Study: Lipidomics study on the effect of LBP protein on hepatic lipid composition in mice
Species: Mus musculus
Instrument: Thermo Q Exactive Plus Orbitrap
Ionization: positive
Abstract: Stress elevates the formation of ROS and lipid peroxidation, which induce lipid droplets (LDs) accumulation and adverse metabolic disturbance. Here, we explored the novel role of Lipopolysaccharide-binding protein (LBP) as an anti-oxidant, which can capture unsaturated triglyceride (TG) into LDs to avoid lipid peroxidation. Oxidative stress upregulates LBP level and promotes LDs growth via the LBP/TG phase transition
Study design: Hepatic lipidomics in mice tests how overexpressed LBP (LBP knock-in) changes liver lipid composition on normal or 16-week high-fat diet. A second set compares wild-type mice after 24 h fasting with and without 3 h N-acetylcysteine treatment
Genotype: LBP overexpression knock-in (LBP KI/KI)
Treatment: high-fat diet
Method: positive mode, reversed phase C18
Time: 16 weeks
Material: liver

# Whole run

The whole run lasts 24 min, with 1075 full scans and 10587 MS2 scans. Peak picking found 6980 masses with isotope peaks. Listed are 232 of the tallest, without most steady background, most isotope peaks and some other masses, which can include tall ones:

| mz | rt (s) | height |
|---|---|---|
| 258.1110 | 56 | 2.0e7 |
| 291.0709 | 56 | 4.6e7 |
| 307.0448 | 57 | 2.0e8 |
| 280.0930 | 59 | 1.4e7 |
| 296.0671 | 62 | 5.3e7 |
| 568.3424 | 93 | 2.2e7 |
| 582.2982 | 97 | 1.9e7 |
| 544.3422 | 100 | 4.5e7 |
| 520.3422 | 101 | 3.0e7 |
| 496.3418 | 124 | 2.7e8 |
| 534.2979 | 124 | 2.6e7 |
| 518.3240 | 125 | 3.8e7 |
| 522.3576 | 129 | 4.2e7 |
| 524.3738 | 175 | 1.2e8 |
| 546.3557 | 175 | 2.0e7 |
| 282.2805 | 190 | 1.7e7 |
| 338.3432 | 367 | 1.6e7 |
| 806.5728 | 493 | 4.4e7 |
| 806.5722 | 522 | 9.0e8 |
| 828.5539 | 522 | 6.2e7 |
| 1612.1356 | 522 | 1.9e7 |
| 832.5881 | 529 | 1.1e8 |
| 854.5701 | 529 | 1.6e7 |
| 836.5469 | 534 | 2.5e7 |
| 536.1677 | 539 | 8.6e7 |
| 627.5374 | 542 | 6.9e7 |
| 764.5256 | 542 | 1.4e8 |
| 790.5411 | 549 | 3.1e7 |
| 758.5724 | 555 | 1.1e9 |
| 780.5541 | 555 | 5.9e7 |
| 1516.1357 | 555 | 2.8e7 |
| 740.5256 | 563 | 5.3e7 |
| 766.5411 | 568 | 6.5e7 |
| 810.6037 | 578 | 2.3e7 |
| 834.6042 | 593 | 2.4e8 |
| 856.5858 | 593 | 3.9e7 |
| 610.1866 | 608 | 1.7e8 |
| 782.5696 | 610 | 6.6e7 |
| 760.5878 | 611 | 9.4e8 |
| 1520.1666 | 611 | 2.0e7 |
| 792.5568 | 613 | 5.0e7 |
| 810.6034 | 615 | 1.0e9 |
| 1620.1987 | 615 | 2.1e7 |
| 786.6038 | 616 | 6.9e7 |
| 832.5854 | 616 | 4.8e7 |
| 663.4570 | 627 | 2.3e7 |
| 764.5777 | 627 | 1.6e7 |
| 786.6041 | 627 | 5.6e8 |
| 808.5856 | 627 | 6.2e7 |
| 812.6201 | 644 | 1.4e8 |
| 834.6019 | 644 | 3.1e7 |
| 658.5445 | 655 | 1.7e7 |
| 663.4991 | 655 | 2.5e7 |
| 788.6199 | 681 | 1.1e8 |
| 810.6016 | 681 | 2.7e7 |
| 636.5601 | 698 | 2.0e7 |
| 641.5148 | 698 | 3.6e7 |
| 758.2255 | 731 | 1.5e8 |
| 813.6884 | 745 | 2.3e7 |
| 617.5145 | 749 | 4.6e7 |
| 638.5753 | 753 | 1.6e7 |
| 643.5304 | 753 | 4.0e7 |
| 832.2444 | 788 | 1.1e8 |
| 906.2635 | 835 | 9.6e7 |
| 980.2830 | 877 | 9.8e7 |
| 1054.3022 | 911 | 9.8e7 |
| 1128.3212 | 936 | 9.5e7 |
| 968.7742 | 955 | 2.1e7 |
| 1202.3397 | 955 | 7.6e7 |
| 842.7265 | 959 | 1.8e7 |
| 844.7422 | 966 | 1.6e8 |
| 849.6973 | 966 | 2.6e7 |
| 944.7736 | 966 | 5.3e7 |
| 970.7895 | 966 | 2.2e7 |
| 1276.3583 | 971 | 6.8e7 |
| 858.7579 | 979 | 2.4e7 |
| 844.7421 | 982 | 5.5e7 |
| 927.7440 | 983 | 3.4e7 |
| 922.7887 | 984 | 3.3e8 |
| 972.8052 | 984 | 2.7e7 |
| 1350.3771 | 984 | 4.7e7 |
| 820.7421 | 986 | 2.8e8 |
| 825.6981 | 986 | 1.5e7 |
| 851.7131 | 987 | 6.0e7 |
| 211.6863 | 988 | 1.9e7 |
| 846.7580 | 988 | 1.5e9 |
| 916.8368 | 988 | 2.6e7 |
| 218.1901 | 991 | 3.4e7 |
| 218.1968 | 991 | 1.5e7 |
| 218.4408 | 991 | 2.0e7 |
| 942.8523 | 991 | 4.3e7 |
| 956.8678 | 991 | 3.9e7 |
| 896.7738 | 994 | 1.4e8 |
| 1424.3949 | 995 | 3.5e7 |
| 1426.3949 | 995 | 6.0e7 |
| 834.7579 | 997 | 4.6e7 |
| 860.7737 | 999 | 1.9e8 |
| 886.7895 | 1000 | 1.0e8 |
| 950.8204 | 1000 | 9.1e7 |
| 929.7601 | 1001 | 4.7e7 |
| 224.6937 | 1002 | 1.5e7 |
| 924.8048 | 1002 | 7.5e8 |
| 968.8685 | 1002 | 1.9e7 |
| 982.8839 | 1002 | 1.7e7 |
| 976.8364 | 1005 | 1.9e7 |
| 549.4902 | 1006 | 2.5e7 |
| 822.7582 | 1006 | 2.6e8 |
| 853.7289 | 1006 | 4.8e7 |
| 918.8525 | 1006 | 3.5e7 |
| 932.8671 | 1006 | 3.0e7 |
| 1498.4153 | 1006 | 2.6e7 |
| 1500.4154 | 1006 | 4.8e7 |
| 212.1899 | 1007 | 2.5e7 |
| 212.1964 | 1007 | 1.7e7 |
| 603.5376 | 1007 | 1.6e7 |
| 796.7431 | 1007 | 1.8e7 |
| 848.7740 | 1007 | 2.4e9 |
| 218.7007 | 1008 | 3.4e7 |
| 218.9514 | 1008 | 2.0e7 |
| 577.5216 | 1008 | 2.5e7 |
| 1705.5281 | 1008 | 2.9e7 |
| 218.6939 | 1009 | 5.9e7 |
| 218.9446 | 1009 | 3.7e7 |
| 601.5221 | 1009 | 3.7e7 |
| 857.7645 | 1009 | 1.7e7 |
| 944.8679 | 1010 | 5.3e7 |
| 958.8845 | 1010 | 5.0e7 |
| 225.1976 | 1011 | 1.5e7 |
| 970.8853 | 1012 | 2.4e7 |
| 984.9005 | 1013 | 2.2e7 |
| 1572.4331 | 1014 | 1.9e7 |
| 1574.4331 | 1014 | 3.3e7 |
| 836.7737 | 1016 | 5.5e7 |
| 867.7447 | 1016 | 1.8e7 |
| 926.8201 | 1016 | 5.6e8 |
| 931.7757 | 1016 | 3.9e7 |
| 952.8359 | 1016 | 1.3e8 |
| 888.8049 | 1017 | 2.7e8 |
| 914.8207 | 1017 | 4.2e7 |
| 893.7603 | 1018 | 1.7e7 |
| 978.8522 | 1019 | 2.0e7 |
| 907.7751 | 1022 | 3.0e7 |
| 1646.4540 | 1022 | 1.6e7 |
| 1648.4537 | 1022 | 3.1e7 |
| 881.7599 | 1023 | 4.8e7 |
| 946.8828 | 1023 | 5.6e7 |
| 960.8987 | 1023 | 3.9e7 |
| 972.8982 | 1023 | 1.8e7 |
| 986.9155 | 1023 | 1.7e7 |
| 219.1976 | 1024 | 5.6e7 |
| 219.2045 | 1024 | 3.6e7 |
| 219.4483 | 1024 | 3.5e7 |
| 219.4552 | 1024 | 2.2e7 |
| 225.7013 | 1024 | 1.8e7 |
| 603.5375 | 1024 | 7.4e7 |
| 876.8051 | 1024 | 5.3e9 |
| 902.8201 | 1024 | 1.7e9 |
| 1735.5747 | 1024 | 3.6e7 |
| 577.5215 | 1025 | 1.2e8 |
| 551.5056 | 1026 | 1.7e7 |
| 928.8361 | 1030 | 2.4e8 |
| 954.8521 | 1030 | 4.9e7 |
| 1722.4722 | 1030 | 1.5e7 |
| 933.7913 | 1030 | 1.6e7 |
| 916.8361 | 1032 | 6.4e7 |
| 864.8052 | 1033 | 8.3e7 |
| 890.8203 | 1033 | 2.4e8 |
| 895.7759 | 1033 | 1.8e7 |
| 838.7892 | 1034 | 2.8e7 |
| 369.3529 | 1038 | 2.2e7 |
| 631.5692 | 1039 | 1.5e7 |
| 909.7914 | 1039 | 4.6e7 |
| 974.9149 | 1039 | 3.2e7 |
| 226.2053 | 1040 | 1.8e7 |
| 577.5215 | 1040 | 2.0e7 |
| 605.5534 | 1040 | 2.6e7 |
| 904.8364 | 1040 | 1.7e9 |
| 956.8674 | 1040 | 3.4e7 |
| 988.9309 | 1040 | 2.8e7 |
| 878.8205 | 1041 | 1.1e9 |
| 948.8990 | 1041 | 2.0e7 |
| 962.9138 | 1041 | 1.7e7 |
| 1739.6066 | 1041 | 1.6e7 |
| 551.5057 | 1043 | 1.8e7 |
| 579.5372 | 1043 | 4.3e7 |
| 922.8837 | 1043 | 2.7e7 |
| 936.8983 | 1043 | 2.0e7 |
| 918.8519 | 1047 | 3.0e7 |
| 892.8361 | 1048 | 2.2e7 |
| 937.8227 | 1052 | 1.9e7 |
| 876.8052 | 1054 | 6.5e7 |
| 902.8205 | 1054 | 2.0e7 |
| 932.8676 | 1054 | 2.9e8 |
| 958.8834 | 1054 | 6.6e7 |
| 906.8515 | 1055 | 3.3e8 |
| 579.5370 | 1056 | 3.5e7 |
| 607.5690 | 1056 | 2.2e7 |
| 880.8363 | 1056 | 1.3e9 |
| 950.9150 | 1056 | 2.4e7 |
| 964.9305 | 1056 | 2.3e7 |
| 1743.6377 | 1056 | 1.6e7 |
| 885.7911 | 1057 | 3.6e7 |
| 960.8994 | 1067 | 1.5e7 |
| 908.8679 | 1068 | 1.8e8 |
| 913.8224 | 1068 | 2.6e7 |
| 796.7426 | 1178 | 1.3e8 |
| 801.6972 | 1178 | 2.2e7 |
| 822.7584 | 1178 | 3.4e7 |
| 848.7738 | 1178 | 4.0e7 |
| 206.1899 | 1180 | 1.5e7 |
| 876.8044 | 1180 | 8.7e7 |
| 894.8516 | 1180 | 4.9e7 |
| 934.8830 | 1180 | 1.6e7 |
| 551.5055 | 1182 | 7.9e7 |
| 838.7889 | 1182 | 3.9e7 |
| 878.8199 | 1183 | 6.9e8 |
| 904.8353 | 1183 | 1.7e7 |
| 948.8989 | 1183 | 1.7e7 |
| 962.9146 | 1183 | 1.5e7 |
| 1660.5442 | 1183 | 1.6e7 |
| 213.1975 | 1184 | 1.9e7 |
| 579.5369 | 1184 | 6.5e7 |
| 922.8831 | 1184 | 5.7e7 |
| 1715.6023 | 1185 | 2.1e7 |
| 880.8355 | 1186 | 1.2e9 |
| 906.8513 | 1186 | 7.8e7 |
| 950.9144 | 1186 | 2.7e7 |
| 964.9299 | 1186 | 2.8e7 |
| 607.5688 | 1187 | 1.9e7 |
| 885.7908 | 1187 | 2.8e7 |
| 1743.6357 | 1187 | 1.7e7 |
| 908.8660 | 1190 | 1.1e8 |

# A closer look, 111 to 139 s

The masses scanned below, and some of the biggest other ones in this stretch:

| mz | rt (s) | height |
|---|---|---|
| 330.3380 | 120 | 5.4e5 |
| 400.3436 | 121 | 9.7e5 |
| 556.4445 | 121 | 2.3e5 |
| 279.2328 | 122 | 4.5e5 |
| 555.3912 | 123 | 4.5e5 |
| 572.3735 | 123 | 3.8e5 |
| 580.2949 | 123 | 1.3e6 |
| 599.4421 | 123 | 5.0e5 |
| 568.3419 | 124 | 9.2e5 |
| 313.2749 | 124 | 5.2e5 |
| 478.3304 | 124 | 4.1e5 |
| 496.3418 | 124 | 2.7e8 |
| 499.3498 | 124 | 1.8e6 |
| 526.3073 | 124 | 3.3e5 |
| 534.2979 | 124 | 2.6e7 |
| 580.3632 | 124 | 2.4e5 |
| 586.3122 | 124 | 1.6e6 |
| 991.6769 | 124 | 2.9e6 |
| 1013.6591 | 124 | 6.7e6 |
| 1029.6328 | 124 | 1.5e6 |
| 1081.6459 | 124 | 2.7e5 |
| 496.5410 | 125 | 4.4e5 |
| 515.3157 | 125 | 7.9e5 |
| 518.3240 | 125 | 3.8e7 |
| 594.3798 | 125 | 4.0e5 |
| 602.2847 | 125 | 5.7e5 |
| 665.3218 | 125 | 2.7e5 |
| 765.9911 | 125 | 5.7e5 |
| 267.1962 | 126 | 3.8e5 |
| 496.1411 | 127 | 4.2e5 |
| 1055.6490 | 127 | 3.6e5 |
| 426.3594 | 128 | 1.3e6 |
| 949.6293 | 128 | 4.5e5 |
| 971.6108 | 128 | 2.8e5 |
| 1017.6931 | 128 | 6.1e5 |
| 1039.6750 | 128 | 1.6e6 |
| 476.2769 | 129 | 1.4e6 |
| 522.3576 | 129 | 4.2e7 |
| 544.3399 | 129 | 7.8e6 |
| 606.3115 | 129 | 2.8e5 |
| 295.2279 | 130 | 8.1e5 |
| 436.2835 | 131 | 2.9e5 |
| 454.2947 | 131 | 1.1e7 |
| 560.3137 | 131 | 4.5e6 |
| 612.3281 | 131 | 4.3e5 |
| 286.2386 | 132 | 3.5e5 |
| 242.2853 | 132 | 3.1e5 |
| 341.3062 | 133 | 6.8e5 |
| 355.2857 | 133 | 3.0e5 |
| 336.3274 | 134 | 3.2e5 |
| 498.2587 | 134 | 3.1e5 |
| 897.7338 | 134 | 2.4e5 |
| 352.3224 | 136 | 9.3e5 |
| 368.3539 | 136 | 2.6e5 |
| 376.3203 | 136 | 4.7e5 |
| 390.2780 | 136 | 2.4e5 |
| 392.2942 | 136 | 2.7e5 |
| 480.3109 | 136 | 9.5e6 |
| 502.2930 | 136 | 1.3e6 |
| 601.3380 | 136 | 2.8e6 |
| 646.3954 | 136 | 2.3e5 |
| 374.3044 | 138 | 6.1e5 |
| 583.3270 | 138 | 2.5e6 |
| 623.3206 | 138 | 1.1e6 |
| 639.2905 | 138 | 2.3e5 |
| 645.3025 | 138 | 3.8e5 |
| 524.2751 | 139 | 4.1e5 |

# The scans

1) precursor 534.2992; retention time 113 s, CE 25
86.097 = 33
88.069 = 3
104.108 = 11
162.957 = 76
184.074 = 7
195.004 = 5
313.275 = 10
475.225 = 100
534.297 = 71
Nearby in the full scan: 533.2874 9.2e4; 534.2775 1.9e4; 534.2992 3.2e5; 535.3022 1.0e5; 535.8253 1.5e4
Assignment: Fragments with one fitting formula: 104.108 C5H14NO+, 86.097 C5H12N+.

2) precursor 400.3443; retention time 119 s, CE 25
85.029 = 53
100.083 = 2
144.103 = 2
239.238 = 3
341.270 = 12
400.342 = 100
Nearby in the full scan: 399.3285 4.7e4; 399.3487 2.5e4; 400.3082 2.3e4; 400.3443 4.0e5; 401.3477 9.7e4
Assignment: Level 3: CAR 16:0 | C23H45NO4 | [M+H]+.
Annotated peaks:
  m/z 400.342 C23H46NO4+ precursor
  m/z 85.029 C4H5O2+

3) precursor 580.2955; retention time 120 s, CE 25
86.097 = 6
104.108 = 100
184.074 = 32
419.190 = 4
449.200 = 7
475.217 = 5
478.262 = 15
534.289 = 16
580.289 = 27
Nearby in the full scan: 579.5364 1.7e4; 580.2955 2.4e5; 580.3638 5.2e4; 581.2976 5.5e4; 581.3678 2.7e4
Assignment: Tentative formulas, best first: C28H47NNaO8S+, score 0.17. Fragments with one fitting formula: 104.108 C5H14NO+, 86.097 C5H12N+. Commonly read as 104.108 (choline), though other structures fit.

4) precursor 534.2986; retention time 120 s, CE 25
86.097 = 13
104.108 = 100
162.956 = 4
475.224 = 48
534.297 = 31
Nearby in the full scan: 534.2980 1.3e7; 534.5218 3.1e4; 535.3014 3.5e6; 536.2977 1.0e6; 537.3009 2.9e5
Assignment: Probably LPC 16:0, C24H50NO7P, as [M+K]+.
Annotated peaks:
  m/z 534.297 C24H50KNO7P+ precursor
  m/z 475.224 C21H41KO7P+ (loss of C3H9N)
  m/z 104.108 C5H14NO+
  m/z 86.097 C5H12N+

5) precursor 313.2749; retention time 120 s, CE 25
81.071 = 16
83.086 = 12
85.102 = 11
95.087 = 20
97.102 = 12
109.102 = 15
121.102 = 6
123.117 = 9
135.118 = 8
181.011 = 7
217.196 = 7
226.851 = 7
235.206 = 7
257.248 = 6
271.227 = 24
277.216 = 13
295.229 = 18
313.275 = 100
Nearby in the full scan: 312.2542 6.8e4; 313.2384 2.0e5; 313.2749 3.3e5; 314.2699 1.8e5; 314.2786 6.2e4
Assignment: Composition C19H37O3+; not identified further.
Annotated peaks:
  m/z 313.275 C19H37O3+ precursor
  m/z 217.196 C16H25+
  m/z 135.118 C10H15+
  m/z 123.117 C9H15+
  m/z 121.102 C9H13+
  m/z 109.102 C8H13+
  m/z 97.102 C7H13+
  m/z 95.087 C7H11+
  m/z 85.102 C6H13+
  m/z 83.086 C6H11+
  m/z 81.071 C6H9+

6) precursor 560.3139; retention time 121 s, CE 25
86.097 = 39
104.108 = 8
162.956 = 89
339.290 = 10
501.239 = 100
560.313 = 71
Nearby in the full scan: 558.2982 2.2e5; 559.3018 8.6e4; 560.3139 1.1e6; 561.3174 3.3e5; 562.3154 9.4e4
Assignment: Composition C26H52KNO7P+; not identified further. Likely class: Glycerophospholipids. Another ion of the same compound would help confirm this.
Annotated peaks:
  m/z 560.313 C26H52KNO7P+ precursor
  m/z 162.956 C2H5KO4P+
  m/z 104.108 C5H14NO+
  m/z 86.097 C5H12N+

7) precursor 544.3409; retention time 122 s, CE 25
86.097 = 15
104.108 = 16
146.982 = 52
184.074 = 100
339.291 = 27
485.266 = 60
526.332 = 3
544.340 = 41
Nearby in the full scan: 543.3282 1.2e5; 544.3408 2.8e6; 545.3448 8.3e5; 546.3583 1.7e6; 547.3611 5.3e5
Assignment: Elutes with scan 6, and together they fit one molecule, C26H52NO7P, as [M+K]+ there and [M+Na]+ here. That would make the ion C26H52NNaO7P+.
Annotated peaks:
  m/z 544.340 C26H52NNaO7P+ precursor
  m/z 485.266 C23H43NaO7P+ (loss of C3H9N)
  m/z 146.982 C2H5NaO4P+
  m/z 104.108 C5H14NO+
  m/z 86.097 C5H12N+

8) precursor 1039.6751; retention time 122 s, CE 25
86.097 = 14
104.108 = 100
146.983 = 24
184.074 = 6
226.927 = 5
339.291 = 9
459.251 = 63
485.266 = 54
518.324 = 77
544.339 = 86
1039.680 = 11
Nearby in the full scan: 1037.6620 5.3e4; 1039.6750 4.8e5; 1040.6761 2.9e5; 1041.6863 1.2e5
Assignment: Probably LPC 18:2, C26H50NO7P, as [2M+H]+. Another ion of the same compound would help confirm this.
Annotated peaks:
  m/z 1039.680 C52H101N2O14P2+ precursor
  m/z 459.251 C18H40N2O9P+
  m/z 226.927 C2HN2O7P2+
  m/z 184.074 C5H15NO4P+
  m/z 104.108 C5H14NO+
  m/z 86.097 C5H12N+

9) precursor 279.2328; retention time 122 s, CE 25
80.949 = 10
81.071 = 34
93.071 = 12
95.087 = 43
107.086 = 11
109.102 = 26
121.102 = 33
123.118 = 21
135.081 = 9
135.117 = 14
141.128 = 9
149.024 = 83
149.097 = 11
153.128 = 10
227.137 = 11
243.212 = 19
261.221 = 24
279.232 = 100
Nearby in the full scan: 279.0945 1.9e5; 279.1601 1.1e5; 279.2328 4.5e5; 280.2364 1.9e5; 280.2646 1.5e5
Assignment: Composition C18H31O2+; not identified further. Likely class: Fatty Acyls.
Annotated peaks:
  m/z 279.232 C18H31O2+ precursor
  m/z 243.212 C18H27+ (loss of 2 H2O)
  m/z 153.128 C10H17O+
  m/z 149.097 C10H13O+
  m/z 141.128 C9H17O+
  m/z 135.117 C10H15+
  m/z 135.081 C9H11O+
  m/z 123.118 C9H15+
  m/z 121.102 C9H13+
  m/z 109.102 C8H13+
  m/z 107.086 C8H11+
  m/z 95.087 C7H11+
  m/z 93.071 C7H9+
  m/z 81.071 C6H9+

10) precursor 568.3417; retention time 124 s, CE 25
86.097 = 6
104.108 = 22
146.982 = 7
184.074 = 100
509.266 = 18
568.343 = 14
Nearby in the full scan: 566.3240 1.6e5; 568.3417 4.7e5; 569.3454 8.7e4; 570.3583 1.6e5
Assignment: Probably LPC 22:6, C30H50NO7P, as [M+H]+.
Annotated peaks:
  m/z 568.343 C30H51NO7P+ precursor
  m/z 184.074 C5H15NO4P+
  m/z 104.108 C5H14NO+
  m/z 86.097 C5H12N+

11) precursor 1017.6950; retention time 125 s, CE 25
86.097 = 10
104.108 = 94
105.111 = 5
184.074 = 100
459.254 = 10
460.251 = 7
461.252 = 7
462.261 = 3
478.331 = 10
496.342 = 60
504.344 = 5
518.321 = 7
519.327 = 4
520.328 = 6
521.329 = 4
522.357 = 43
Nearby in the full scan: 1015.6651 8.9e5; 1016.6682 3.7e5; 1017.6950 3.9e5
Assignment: Fragments with one fitting formula: 104.108 C5H14NO+, 86.097 C5H12N+. Commonly read as 104.108 (choline), though other structures fit.

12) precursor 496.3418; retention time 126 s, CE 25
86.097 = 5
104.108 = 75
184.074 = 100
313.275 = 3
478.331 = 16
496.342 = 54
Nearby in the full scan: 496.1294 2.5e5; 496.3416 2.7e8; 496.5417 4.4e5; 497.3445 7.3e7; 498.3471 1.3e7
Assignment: Comes out with scan 4, and the two masses fit one molecule, C24H50NO7P, as [M+K]+ there and [M+H]+ here. Lipid: LPC 16:0 (C24H50NO7P, [M+H]+). Branching and the place of the chain on the backbone are not determined.
Annotated peaks:
  m/z 496.342 C24H51NO7P+ precursor
  m/z 478.331 C24H49NO6P+ (loss of H2O)
  m/z 184.074 C5H15NO4P+
  m/z 104.108 C5H14NO+
  m/z 86.097 C5H12N+

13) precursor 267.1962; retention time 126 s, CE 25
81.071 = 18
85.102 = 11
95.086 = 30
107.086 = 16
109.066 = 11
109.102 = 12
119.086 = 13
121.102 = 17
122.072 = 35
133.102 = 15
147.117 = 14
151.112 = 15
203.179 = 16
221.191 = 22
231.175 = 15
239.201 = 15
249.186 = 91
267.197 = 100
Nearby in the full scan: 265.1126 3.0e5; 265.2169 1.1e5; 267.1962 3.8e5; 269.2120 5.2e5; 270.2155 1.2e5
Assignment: Composition C16H27O3+; not identified further.
Annotated peaks:
  m/z 267.197 C16H27O3+ precursor
  m/z 231.175 C16H23O+ (loss of 2 H2O)
  m/z 221.191 C15H25O+ (loss of CH2O2)
  m/z 151.112 C10H15O+
  m/z 147.117 C11H15+
  m/z 133.102 C10H13+
  m/z 121.102 C9H13+
  m/z 119.086 C9H11+
  m/z 109.102 C8H13+
  m/z 109.066 C7H9O+
  m/z 107.086 C8H11+
  m/z 95.086 C7H11+
  m/z 85.102 C6H13+
  m/z 81.071 C6H9+

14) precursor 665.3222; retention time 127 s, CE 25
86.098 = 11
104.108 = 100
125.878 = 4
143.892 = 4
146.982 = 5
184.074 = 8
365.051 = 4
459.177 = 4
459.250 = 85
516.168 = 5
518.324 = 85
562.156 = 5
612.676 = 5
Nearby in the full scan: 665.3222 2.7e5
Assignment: Fragments with one fitting formula: 104.108 C5H14NO+, 86.098 C5H12N+. Commonly read as 104.108 (choline), though other structures fit.

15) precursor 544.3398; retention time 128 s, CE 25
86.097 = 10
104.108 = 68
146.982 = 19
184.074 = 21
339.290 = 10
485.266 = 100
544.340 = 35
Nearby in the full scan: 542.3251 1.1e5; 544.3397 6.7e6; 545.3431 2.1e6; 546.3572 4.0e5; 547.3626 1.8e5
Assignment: Comes out with scan 6, and the two masses fit one molecule, C26H52NO7P, as [M+K]+ there and [M+Na]+ here. That would make the ion C26H52NNaO7P+.
Annotated peaks:
  m/z 544.340 C26H52NNaO7P+ precursor
  m/z 485.266 C23H43NaO7P+ (loss of C3H9N)
  m/z 339.290 C19H40NaO3+
  m/z 146.982 C2H5NaO4P+
  m/z 104.108 C5H14NO+
  m/z 86.097 C5H12N+

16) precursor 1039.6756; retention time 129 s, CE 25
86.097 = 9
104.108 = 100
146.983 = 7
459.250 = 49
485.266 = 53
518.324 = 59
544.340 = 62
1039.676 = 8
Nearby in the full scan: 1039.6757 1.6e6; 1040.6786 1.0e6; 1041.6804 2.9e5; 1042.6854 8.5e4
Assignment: Probably LPC 18:2, C26H50NO7P, as [2M+H]+. Another ion of the same compound would help confirm this.
Annotated peaks:
  m/z 1039.676 C52H101N2O14P2+ precursor
  m/z 104.108 C5H14NO+
  m/z 86.097 C5H12N+

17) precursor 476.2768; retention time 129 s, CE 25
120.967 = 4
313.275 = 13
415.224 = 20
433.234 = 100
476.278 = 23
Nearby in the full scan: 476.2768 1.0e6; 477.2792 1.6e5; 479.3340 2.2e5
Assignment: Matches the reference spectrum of LPE 16:0: C21H44NO7P, ion [M+Na]+.
Annotated peaks:
  m/z 476.278 C21H44NNaO7P+ precursor
  m/z 433.234 C19H39NaO7P+ (loss of C2H5N)
  m/z 415.224 C19H37NaO6P+ (loss of C2H7NO)

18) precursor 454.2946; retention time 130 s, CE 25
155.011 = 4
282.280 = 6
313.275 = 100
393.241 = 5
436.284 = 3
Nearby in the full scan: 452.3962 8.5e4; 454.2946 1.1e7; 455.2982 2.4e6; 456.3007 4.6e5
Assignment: Appears at about the same time as scan 17, and the two masses fit one molecule, C21H44NO7P, as [M+Na]+ there and [M+H]+ here. Fragments are those of a lysophosphatidylethanolamine. Mass fits LPE 16:0, C21H44NO7P, as [M+H]+.
Annotated peaks:
  m/z 282.280 C18H36NO+

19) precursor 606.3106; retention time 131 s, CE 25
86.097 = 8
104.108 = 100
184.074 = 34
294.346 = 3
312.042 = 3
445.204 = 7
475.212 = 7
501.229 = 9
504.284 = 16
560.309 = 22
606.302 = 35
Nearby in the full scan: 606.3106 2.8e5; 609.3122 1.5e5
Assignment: Fragments with one fitting formula: 104.108 C5H14NO+, 86.097 C5H12N+. Commonly read as 104.108 (choline), though other structures fit.

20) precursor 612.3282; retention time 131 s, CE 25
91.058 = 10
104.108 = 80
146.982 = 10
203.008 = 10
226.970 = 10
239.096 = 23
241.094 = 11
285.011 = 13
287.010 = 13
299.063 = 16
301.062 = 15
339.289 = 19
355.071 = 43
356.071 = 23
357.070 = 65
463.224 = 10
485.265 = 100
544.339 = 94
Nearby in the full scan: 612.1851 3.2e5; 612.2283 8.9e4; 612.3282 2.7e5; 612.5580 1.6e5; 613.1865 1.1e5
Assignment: Fragments with one fitting formula: 104.108 C5H14NO+. Commonly read as 104.108 (choline), though other structures fit. The spectrum may be mixed.

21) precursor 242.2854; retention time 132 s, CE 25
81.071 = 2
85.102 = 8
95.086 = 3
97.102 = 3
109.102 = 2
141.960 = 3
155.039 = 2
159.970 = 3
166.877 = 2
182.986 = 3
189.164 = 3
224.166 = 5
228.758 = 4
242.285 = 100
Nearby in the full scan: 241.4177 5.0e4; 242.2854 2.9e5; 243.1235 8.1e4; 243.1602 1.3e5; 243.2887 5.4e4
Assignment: Composition C16H36N+; not identified further.

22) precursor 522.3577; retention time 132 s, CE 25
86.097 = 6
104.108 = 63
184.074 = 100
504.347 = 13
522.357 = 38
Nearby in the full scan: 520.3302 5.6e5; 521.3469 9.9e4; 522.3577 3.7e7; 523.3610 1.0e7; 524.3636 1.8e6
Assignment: Comes out with scan 6, and the two masses fit one molecule, C26H52NO7P, as [M+K]+ there and [M+H]+ here. lysophosphatidylcholine; LPC 18:1; C26H52NO7P; [M+H]+.
Annotated peaks:
  m/z 522.357 C26H53NO7P+ precursor
  m/z 504.347 C26H51NO6P+ (loss of H2O)
  m/z 184.074 C5H15NO4P+
  m/z 104.108 C5H14NO+
  m/z 86.097 C5H12N+

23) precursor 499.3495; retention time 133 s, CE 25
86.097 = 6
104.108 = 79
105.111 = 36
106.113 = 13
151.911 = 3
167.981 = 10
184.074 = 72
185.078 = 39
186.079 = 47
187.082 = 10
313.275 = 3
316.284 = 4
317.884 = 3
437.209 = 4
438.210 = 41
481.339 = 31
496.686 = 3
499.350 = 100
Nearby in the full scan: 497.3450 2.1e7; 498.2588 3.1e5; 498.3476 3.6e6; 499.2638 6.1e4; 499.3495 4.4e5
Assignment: Mass differences fit H2O to 481.339. Fragments with one fitting formula: 104.108 C5H14NO+, 86.097 C5H12N+. Commonly read as 104.108 (choline), though other structures fit.

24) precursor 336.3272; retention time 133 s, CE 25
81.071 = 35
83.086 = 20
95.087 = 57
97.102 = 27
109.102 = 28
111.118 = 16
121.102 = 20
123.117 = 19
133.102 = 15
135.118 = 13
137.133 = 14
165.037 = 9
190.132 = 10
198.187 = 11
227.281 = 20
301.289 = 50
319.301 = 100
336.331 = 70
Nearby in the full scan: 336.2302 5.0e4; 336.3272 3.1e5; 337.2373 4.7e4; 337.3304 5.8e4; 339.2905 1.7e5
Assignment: Composition C22H42NO+; not identified further.
Annotated peaks:
  m/z 336.331 C22H42NO+ precursor
  m/z 198.187 C12H24NO+
  m/z 137.133 C10H17+
  m/z 135.118 C10H15+
  m/z 133.102 C10H13+
  m/z 123.117 C9H15+
  m/z 121.102 C9H13+
  m/z 111.118 C8H15+
  m/z 109.102 C8H13+
  m/z 97.102 C7H13+
  m/z 95.087 C7H11+
  m/z 83.086 C6H11+
  m/z 81.071 C6H9+

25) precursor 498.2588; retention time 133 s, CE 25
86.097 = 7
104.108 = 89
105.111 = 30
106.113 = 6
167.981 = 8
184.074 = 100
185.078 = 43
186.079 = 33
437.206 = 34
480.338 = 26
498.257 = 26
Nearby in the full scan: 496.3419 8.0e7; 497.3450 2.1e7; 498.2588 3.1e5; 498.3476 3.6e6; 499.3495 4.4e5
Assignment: Fragments with one fitting formula: 104.108 C5H14NO+, 86.097 C5H12N+. Commonly read as 104.108 (choline), though other structures fit. The spectrum may be mixed.

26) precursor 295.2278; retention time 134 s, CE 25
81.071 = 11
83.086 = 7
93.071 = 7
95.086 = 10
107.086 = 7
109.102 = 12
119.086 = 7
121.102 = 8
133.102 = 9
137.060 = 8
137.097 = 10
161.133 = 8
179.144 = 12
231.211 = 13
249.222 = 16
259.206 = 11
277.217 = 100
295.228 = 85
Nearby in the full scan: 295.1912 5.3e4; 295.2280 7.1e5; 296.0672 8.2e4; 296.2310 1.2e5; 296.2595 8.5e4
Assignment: C18H31O3+; most likely C18H30O3 as [M+H]+. No structure assigned.

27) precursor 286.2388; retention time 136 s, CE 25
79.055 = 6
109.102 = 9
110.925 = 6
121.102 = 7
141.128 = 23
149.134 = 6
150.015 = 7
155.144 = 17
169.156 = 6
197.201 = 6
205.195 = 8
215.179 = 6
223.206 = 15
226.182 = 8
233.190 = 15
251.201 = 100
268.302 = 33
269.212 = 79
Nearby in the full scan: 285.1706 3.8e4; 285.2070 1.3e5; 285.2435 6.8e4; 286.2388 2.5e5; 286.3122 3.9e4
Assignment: C16H32NO3+; most likely C16H28O3 as [M+NH4]+. No structure assigned.

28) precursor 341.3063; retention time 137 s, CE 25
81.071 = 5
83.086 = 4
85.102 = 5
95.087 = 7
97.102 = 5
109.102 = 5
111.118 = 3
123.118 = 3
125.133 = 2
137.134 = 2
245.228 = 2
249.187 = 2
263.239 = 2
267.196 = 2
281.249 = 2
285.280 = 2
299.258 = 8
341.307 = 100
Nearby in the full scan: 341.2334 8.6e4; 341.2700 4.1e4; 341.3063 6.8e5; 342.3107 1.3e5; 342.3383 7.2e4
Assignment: Composition C21H41O3+; not identified further. Likely class: Glycerolipids.
Annotated peaks:
  m/z 341.307 C21H41O3+ precursor
  m/z 285.280 C18H37O2+ (loss of C3H4O)
  m/z 281.249 C18H33O2+ (loss of C3H8O)
  m/z 263.239 C18H31O+
  m/z 245.228 C18H29+
  m/z 137.134 C10H17+
  m/z 125.133 C9H17+
  m/z 123.118 C9H15+
  m/z 111.118 C8H15+
  m/z 109.102 C8H13+
  m/z 97.102 C7H13+
  m/z 95.087 C7H11+
  m/z 85.102 C6H13+
  m/z 83.086 C6H11+
  m/z 81.071 C6H9+

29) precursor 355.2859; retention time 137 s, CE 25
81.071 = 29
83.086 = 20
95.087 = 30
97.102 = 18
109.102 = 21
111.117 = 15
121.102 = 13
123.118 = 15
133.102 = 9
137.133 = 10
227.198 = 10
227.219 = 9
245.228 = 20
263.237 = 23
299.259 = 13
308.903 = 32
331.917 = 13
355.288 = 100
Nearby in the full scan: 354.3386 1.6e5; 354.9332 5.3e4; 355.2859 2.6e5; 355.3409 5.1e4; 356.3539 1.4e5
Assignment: Composition C21H39O4+; not identified further. May be an in-source fragment.
Annotated peaks:
  m/z 355.288 C21H39O4+ precursor
  m/z 245.228 C18H29+
  m/z 137.133 C10H17+
  m/z 133.102 C10H13+
  m/z 123.118 C9H15+
  m/z 121.102 C9H13+
  m/z 111.117 C8H15+
  m/z 109.102 C8H13+
  m/z 97.102 C7H13+
  m/z 95.087 C7H11+
  m/z 83.086 C6H11+
  m/z 81.071 C6H9+

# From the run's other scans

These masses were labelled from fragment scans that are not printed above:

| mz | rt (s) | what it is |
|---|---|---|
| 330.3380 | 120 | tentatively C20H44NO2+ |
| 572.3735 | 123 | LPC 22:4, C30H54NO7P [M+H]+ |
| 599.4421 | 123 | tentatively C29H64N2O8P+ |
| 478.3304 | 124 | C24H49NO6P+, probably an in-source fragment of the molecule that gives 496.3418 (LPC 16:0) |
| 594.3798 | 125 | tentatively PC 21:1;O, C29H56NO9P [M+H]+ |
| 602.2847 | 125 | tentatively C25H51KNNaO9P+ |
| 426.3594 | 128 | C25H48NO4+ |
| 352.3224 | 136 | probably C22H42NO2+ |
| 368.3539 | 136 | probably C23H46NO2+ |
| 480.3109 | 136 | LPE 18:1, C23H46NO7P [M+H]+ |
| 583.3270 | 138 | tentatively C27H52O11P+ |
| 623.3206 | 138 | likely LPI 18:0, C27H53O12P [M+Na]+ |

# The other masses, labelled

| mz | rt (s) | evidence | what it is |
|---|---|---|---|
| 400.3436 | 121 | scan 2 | CAR 16:0, C23H45NO4 [M+H]+ |
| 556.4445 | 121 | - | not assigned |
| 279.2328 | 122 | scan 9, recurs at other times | C18H31O2+ (perhaps background, or a peak's tail) |
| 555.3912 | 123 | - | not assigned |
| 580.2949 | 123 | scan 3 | not assigned |
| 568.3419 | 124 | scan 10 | likely LPC 22:6, C30H50NO7P [M+H]+ |
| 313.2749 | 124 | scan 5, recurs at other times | C19H37O3+ (perhaps background, or a peak's tail) |
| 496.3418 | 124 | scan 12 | LPC 16:0, C24H50NO7P [M+H]+ |
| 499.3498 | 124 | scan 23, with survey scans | probably an isotope peak of 496.3418 |
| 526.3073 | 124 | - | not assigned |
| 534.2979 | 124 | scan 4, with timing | probably [M+K]+ of the molecule that gives 496.3418 (LPC 16:0) |
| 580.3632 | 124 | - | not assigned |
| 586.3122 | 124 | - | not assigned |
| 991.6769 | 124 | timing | probably [2M+H]+ of the molecule that gives 496.3418 (LPC 16:0) |
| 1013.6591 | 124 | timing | probably [2M+Na]+ of the molecule that gives 496.3418 (LPC 16:0) |
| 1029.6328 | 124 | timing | probably [2M+K]+ of the molecule that gives 496.3418 (LPC 16:0) |
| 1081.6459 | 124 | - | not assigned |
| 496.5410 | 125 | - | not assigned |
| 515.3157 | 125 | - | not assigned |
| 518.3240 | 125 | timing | probably [M+Na]+ of the molecule that gives 496.3418 (LPC 16:0) |
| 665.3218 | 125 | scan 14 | not assigned |
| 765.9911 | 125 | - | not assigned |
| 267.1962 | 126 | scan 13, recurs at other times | C16H27O3+ (perhaps background, or a peak's tail) |
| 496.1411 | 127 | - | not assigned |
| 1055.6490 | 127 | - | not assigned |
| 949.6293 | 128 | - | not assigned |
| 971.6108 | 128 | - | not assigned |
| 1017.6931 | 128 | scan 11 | not assigned |
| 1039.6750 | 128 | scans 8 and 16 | likely LPC 18:2, C26H50NO7P [2M+H]+ |
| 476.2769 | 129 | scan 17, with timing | probably [M+Na]+ of the molecule that gives 454.2947 (LPE 16:0) |
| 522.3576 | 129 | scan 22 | LPC 18:1, C26H52NO7P [M+H]+ |
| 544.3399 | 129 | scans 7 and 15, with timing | probably [M+Na]+ of the molecule that gives 522.3576 (LPC 18:1) |
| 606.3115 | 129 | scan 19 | not assigned |
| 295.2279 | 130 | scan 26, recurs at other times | probably C18H30O3 [M+H]+ (perhaps background, or a peak's tail) |
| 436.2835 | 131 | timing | probably [M+H-H2O]+ of the molecule that gives 454.2947 (LPE 16:0) |
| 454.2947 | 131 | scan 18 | LPE 16:0, C21H44NO7P [M+H]+ |
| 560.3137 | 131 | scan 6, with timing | probably [M+K]+ of the molecule that gives 522.3576 (LPC 18:1) |
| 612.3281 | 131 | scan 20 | not assigned |
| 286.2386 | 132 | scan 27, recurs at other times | probably C16H28O3 [M+NH4]+ (perhaps background, or a peak's tail) |
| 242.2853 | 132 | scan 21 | probably C16H36N+ |
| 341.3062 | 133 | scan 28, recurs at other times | C21H41O3+ (perhaps background, or a peak's tail) |
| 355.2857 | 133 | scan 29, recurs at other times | C21H39O4+ (perhaps background, or a peak's tail) |
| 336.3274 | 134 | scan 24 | C22H42NO+ |
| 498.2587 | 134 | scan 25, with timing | probably [M+2Na-H]+ of the molecule that gives 454.2947 (LPE 16:0) |
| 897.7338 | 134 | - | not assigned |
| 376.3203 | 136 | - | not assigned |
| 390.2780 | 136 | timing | probably [M+K]+ of the molecule that gives 352.3224 (C22H41NO2) |
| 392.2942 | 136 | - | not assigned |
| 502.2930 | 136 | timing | probably [M+Na]+ of the molecule that gives 480.3109 (LPE 18:1) |
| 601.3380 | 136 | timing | probably [M+H]+ of the molecule that gives 623.3206 (likely LPI 18:0) |
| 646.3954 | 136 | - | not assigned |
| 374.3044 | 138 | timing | probably [M+Na]+ of the molecule that gives 352.3224 (C22H41NO2) |
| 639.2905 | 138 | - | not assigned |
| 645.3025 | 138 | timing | probably [M+2Na-H]+ of the molecule that gives 623.3206 (likely LPI 18:0) |
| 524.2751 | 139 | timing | probably [M+2Na-H]+ of the molecule that gives 480.3109 (LPE 18:1) |

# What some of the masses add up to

- At 124 s, 7 masses probably come from one molecule, LPC 16:0 (C24H50NO7P): 496.3418 [M+H]+, 518.3240 [M+Na]+, 534.2979 [M+K]+, 991.6769 [2M+H]+, 1013.6591 [2M+Na]+, 1029.6328 [2M+K]+ and 478.3304 fragment.
- At 129 s, 3 masses probably come from one molecule, LPC 18:1 (C26H52NO7P): 522.3576 [M+H]+, 544.3399 [M+Na]+ and 560.3137 [M+K]+.
- At 131 s, 4 masses probably come from one molecule, LPE 16:0 (C21H44NO7P): 454.2947 [M+H]+, 476.2769 [M+Na]+, 436.2835 [M+H-H2O]+ and 498.2587 [M+2Na-H]+.
- At 136 s, 3 masses probably come from one molecule, LPE 18:1 (C23H46NO7P): 480.3109 [M+H]+, 502.2930 [M+Na]+ and 524.2751 [M+2Na-H]+.
- At 136 s, 3 masses probably come from one molecule, C22H41NO2: 352.3224 [M+H]+, 374.3044 [M+Na]+ and 390.2780 [M+K]+.
- At 138 s, 3 masses probably come from one molecule, likely LPI 18:0 (C27H53O12P): 623.3206 [M+Na]+, 601.3380 [M+H]+ and 645.3025 [M+2Na-H]+.